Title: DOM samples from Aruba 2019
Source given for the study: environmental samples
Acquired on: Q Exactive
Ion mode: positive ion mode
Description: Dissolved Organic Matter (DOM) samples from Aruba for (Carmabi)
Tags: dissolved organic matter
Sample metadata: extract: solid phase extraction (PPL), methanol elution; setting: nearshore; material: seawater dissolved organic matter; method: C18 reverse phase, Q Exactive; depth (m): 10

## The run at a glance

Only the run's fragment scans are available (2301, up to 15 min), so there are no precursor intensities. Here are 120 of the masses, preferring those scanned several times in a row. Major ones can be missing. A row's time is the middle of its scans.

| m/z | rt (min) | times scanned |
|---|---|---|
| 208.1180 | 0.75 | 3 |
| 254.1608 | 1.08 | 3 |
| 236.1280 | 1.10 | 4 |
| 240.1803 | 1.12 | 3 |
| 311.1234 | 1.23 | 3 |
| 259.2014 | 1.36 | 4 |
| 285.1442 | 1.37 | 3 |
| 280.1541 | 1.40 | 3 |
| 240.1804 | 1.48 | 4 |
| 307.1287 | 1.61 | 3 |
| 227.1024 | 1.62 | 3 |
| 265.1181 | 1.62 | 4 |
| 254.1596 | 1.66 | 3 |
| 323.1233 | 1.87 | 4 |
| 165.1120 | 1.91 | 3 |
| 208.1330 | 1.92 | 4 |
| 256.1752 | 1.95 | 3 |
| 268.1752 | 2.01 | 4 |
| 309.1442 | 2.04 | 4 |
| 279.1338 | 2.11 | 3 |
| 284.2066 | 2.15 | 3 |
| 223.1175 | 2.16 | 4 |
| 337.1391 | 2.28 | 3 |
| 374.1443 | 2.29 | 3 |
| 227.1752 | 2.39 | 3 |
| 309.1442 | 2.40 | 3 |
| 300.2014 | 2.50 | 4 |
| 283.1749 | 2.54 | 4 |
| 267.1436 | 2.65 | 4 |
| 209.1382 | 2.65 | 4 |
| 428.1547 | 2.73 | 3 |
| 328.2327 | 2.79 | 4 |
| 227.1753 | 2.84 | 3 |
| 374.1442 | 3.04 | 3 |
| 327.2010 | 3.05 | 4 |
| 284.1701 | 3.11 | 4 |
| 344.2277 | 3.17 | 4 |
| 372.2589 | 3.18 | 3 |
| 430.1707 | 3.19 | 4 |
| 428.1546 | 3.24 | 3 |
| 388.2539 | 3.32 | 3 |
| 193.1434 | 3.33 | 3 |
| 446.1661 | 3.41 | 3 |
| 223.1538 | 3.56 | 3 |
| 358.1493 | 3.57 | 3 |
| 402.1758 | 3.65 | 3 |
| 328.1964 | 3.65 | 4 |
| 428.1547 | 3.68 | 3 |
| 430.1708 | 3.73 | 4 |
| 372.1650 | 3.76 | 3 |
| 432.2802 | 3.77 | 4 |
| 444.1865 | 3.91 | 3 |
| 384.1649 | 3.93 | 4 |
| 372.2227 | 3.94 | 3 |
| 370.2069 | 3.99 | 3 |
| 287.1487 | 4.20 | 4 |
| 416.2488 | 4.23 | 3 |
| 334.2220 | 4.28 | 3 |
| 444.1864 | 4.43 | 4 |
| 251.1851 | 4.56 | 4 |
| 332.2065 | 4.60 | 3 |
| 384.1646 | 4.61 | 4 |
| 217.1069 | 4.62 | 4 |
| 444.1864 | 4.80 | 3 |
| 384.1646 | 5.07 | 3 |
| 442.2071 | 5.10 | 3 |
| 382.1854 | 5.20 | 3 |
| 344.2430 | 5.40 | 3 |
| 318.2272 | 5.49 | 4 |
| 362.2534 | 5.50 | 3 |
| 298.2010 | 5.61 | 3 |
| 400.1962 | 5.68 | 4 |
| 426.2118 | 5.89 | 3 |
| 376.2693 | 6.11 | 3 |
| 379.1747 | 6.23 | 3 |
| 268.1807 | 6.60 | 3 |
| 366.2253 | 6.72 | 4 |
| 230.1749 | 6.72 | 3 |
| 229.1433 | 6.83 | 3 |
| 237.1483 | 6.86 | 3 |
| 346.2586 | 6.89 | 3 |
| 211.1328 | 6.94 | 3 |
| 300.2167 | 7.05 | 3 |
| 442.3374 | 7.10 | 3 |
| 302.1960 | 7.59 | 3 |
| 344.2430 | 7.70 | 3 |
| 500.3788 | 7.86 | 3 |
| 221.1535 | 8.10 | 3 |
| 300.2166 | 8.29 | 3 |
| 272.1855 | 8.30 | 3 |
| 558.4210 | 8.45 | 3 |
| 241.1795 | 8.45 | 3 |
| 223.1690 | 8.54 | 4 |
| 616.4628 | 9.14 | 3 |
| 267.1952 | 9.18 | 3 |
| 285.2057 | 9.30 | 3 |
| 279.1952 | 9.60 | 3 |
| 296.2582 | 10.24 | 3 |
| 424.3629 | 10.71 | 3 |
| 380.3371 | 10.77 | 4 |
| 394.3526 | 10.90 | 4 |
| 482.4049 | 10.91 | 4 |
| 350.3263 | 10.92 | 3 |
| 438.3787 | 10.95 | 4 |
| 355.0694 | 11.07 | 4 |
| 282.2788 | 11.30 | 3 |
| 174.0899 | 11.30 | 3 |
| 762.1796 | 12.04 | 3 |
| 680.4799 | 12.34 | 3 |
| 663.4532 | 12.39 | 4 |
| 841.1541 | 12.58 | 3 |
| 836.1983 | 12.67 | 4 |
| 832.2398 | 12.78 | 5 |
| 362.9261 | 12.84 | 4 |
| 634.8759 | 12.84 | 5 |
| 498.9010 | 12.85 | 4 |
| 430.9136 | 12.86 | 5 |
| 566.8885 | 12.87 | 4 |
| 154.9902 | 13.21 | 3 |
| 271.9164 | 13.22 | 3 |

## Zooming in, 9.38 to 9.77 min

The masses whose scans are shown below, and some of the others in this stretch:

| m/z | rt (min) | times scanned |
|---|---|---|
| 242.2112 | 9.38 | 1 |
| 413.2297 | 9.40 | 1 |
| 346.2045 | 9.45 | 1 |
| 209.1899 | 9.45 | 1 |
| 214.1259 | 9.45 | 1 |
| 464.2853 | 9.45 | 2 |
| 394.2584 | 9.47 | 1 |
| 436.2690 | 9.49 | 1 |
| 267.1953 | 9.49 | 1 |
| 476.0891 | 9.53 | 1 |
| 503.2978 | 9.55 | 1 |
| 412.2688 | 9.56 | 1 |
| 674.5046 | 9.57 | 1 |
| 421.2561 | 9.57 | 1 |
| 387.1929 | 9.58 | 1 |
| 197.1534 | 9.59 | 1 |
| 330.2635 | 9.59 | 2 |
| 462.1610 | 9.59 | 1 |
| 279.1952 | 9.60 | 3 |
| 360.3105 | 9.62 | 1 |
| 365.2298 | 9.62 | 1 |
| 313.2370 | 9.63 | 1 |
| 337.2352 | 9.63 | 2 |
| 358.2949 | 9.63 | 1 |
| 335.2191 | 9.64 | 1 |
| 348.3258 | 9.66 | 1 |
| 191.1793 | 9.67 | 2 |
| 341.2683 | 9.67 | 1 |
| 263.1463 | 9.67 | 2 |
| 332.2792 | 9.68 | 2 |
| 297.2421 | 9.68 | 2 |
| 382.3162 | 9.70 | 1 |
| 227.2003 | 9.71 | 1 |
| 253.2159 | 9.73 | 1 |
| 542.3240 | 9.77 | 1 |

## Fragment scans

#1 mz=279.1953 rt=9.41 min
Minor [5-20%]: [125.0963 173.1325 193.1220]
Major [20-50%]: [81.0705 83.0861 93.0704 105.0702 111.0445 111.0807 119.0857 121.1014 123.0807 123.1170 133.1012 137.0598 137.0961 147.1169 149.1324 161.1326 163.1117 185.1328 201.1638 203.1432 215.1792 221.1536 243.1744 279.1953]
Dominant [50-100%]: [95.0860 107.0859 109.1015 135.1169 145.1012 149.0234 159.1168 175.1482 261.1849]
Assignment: Ion formula C17H27O3+; adduct and structure open. (p = 1.00)

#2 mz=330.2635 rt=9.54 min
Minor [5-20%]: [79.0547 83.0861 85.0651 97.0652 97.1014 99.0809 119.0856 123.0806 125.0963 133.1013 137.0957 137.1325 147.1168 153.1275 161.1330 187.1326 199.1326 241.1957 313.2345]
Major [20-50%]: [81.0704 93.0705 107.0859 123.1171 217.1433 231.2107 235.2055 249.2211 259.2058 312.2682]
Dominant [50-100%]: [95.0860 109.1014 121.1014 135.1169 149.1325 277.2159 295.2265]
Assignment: Ion C18H36NO4+, likely [M+NH4]+ of C18H32O4; structure open. (p = 0.98)

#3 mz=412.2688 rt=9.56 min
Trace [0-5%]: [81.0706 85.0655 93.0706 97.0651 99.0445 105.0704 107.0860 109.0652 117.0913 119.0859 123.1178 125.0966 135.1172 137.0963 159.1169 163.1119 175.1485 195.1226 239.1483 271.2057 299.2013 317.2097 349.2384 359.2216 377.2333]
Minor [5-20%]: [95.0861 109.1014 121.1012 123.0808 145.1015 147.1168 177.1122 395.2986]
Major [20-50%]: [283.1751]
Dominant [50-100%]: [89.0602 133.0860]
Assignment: Ion formula probably C22H38NO6+. (p = 0.58)

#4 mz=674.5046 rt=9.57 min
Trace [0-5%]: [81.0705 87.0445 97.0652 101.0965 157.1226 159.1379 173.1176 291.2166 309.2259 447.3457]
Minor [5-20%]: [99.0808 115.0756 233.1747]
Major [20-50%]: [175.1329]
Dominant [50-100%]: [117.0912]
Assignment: [M+NH4]+ of C33H68O12, probably PPG (11), CC(O)COC(C)COC(C)COC(C)COC(C)COC(C)COC(C)COC(C)COC(C)COC(C)COC(C)CO. (p = 0.71). Likely class: Organooxygen compounds.
Ranked candidates for C33H68O12 [M+NH4]+: PPG (11), CC(O)COC(C)COC(C)COC(C)COC(C)COC(C)COC(C)COC(C)COC(C)COC(C)COC(C)CO, p=71%; none of these, p=29%

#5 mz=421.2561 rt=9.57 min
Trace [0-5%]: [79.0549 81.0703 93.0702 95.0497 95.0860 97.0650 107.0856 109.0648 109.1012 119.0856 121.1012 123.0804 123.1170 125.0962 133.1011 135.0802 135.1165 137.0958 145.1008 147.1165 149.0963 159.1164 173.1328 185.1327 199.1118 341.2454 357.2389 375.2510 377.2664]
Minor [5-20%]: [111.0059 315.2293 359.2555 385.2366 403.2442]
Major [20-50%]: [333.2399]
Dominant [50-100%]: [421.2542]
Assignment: Precursor loses 2 H2O to 385.2366. Ion C22H38NaO6+, likely [M+Na]+ of C22H38O6; structure open. (p = 0.86)

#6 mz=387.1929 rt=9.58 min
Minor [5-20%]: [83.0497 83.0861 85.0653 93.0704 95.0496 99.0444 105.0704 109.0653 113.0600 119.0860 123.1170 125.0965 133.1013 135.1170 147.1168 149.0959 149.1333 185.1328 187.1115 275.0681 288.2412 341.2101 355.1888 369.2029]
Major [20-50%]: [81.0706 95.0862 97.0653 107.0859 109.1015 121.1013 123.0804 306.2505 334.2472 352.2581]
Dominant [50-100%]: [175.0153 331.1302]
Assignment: Precursor loses C4H8 to 331.1302. Ion formula probably C21H32KO4+. This scan alone may not settle the call. (p = 0.85)

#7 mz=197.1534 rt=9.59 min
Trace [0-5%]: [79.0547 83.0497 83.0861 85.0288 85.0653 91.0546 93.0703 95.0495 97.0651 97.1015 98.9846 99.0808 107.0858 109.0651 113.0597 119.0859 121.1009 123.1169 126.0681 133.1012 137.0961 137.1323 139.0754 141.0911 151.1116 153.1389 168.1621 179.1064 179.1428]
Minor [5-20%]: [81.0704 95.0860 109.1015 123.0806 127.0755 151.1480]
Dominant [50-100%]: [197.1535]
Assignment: Ion formula C12H21O2+; adduct and structure open. (p = 1.00)

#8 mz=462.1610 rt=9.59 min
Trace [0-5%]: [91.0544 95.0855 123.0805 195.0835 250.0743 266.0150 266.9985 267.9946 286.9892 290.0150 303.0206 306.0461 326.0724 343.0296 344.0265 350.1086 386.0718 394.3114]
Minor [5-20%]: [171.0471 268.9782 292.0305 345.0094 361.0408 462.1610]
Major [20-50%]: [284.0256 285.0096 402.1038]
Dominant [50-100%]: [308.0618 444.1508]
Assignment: Formula only (level 4): ion C19H28NO12+; adduct uncertain.

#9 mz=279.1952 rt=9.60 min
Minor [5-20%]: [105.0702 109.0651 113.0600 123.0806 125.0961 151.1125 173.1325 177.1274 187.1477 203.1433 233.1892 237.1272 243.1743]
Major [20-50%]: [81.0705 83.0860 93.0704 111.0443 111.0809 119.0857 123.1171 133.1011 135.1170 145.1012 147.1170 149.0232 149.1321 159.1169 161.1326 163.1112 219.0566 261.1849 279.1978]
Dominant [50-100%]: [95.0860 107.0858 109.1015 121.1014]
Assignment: Ion formula C17H27O3+; adduct and structure open. (p = 0.99)

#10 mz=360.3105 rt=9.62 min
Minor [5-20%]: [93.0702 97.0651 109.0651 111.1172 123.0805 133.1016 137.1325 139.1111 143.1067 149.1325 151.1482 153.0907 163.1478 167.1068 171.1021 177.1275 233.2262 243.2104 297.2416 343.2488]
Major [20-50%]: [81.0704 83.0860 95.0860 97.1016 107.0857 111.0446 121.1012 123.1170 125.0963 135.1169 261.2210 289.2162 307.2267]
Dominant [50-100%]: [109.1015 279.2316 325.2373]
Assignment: Ion C20H42NO4+, likely [M+NH4]+ of C20H38O4; structure open. (p = 0.85)

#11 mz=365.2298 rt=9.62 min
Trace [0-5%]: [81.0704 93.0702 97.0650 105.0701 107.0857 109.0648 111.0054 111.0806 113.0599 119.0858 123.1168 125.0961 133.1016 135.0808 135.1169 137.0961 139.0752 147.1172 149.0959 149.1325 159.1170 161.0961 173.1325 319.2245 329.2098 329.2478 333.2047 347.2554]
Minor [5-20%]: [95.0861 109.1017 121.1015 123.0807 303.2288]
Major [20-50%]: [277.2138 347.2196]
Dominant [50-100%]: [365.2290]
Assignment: Precursor loses H2O to 347.2196. Ion formula probably C19H34NaO5+. (p = 0.54).
Ranked candidates for C19H34O5 [M+Na]+: CCC1OC(=O)CC(O)C(C)C(O)C(C)CCC(=O)C(C)CC1C, p=18%; CC1CCCC(O)CCCOC(=O)CC(O)C(C)(C)C(=O)C(C)C1, p=8%; CC1CCCOC(=O)CC(O)C(C)C(=O)C(C)C(O)C(C)CCC1, p=3%; none of these, p=71%

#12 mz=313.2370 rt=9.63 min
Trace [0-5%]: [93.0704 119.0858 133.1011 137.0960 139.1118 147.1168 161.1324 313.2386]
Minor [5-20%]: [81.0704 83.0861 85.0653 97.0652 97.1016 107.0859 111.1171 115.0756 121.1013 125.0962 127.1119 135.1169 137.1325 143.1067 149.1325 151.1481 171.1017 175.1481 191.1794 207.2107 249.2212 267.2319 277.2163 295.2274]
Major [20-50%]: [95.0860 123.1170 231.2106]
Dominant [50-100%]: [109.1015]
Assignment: Comes out with scan 2, and the two masses fit one molecule, C18H32O4, as [M+NH4]+ there and [M+H]+ here. The ion is then C18H33O4+.

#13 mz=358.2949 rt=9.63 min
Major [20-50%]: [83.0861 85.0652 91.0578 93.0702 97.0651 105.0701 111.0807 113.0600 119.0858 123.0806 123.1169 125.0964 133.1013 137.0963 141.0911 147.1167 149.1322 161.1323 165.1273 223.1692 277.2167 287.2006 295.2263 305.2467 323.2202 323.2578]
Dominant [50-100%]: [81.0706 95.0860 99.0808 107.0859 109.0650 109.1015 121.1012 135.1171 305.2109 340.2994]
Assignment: Precursor loses H2O + NH3 to 323.2578. Ion formula probably C20H40NO4+. (p = 0.89)

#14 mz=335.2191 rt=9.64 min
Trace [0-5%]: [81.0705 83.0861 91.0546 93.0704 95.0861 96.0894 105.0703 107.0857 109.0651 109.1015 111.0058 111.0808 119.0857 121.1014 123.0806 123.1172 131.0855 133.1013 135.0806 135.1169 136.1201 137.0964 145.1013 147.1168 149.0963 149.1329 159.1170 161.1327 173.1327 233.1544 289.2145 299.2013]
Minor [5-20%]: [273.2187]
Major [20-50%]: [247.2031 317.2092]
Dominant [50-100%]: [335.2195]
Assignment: Comes out with scan 2, and together they fit one molecule, C18H32O4, as [M+NH4]+ there and [M+Na]+ here. The ion is then C18H32NaO4+.

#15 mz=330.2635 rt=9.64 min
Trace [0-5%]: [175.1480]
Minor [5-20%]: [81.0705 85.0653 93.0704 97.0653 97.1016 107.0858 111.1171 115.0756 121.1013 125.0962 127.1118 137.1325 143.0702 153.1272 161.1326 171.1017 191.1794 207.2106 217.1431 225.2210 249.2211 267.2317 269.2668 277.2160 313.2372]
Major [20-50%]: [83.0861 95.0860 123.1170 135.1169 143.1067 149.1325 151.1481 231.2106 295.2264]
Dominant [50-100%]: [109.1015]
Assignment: Ion C18H36NO4+, likely [M+NH4]+ of C18H32O4; structure open. (p = 0.98)

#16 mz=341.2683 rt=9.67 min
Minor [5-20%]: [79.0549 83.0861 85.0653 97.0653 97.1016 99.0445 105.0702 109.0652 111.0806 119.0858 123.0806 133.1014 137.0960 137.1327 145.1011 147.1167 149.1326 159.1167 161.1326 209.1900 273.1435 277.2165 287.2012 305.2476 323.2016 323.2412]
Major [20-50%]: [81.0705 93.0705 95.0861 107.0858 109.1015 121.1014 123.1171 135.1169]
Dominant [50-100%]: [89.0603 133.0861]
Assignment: Precursor loses 2 H2O to 305.2476. [M+H]+ of C20H36O4; a weak lead is 3-[(Z)-tetradec-9-enoyl]oxyhexanoic acid, CCCCC=CCCCCCCCC(=O)OC(CCC)CC(=O)O or something close to it. (p = 0.52).
Ranked candidates for C20H36O4 [M+H]+: 3-[(Z)-tetradec-9-enoyl]oxyhexanoic acid, CCCCC=CCCCCCCCC(=O)OC(CCC)CC(=O)O, p=19%; none of these, p=81%

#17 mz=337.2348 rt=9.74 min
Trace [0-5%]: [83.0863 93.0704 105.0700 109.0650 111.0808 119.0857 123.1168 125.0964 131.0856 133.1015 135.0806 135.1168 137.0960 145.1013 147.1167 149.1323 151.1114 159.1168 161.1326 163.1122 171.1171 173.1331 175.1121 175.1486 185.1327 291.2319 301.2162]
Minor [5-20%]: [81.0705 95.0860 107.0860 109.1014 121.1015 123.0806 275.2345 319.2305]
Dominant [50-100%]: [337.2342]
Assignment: Ion C18H34NaO4+, likely [M+Na]+ of C18H34O4; structure open. This ion alone may not settle the call. (p = 0.83)

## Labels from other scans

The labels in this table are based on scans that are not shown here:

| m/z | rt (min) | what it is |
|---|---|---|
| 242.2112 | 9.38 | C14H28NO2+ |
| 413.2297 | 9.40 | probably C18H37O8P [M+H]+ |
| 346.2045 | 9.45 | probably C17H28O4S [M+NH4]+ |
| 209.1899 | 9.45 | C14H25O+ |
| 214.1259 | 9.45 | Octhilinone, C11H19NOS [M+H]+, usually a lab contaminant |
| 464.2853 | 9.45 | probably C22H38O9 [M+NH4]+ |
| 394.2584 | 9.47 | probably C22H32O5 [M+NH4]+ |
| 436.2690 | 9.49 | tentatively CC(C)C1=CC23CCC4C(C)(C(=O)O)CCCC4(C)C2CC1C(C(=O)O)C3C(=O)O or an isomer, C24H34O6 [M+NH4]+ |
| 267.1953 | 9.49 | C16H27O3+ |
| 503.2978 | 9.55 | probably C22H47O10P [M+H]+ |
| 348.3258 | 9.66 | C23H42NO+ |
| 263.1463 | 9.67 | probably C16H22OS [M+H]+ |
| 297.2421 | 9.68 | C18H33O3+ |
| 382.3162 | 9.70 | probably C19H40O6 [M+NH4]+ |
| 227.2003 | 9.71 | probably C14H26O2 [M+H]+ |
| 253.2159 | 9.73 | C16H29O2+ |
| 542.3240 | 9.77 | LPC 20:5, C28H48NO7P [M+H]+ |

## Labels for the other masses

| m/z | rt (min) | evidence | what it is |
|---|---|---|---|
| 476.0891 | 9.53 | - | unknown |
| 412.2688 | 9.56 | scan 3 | tentatively C22H38NO6+ |
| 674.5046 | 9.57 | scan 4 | likely PPG (11), C33H68O12 [M+NH4]+, usually a lab contaminant |
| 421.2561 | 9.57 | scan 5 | probably C22H38O6 [M+Na]+ |
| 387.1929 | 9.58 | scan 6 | tentatively C21H32KO4+ |
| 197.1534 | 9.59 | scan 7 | C12H21O2+ |
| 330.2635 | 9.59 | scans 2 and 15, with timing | probably [M+NH4]+ of the molecule that gives 313.2370 (C18H32O4) |
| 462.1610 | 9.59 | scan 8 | C19H28NO12+ |
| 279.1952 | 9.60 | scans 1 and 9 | C17H27O3+ |
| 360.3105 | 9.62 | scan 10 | probably C20H38O4 [M+NH4]+ |
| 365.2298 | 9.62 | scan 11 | tentatively C19H34NaO5+ |
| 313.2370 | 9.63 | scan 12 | probably C18H32O4 [M+H]+ |
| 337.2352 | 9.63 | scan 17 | probably C18H34O4 [M+Na]+ |
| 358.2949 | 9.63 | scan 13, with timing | probably [M+NH4]+ of the molecule that gives 341.2683 (tentatively 3-[(Z)-tetradec-9-enoyl]oxyhexanoic acid or an isomer) |
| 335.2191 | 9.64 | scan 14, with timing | probably [M+Na]+ of the molecule that gives 313.2370 (C18H32O4) |
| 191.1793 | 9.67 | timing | probably [M+H-2H2O]+ of the molecule that gives 227.2003 (C14H26O2) |
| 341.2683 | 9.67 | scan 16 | tentatively 3-[(Z)-tetradec-9-enoyl]oxyhexanoic acid or an isomer, C20H36O4 [M+H]+ |
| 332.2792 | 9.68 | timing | probably [M+NH4]+ of the molecule that gives 337.2352 (C18H34O4) |

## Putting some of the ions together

- At 9.63 min, 3 masses probably come from one molecule, C18H32O4: 313.2370 [M+H]+, 335.2191 [M+Na]+ and 330.2635 [M+NH4]+.
- At 9.63 min, 2 masses probably come from one molecule, C18H34O4: 337.2352 [M+Na]+ and 332.2792 [M+NH4]+.
- At 9.67 min, 2 masses probably come from one molecule, tentatively 3-[(Z)-tetradec-9-enoyl]oxyhexanoic acid or an isomer (C20H36O4): 341.2683 [M+H]+ and 358.2949 [M+NH4]+.
- At 9.71 min, 2 masses probably come from one molecule, C14H26O2: 227.2003 [M+H]+ and 191.1793 [M+H-2H2O]+.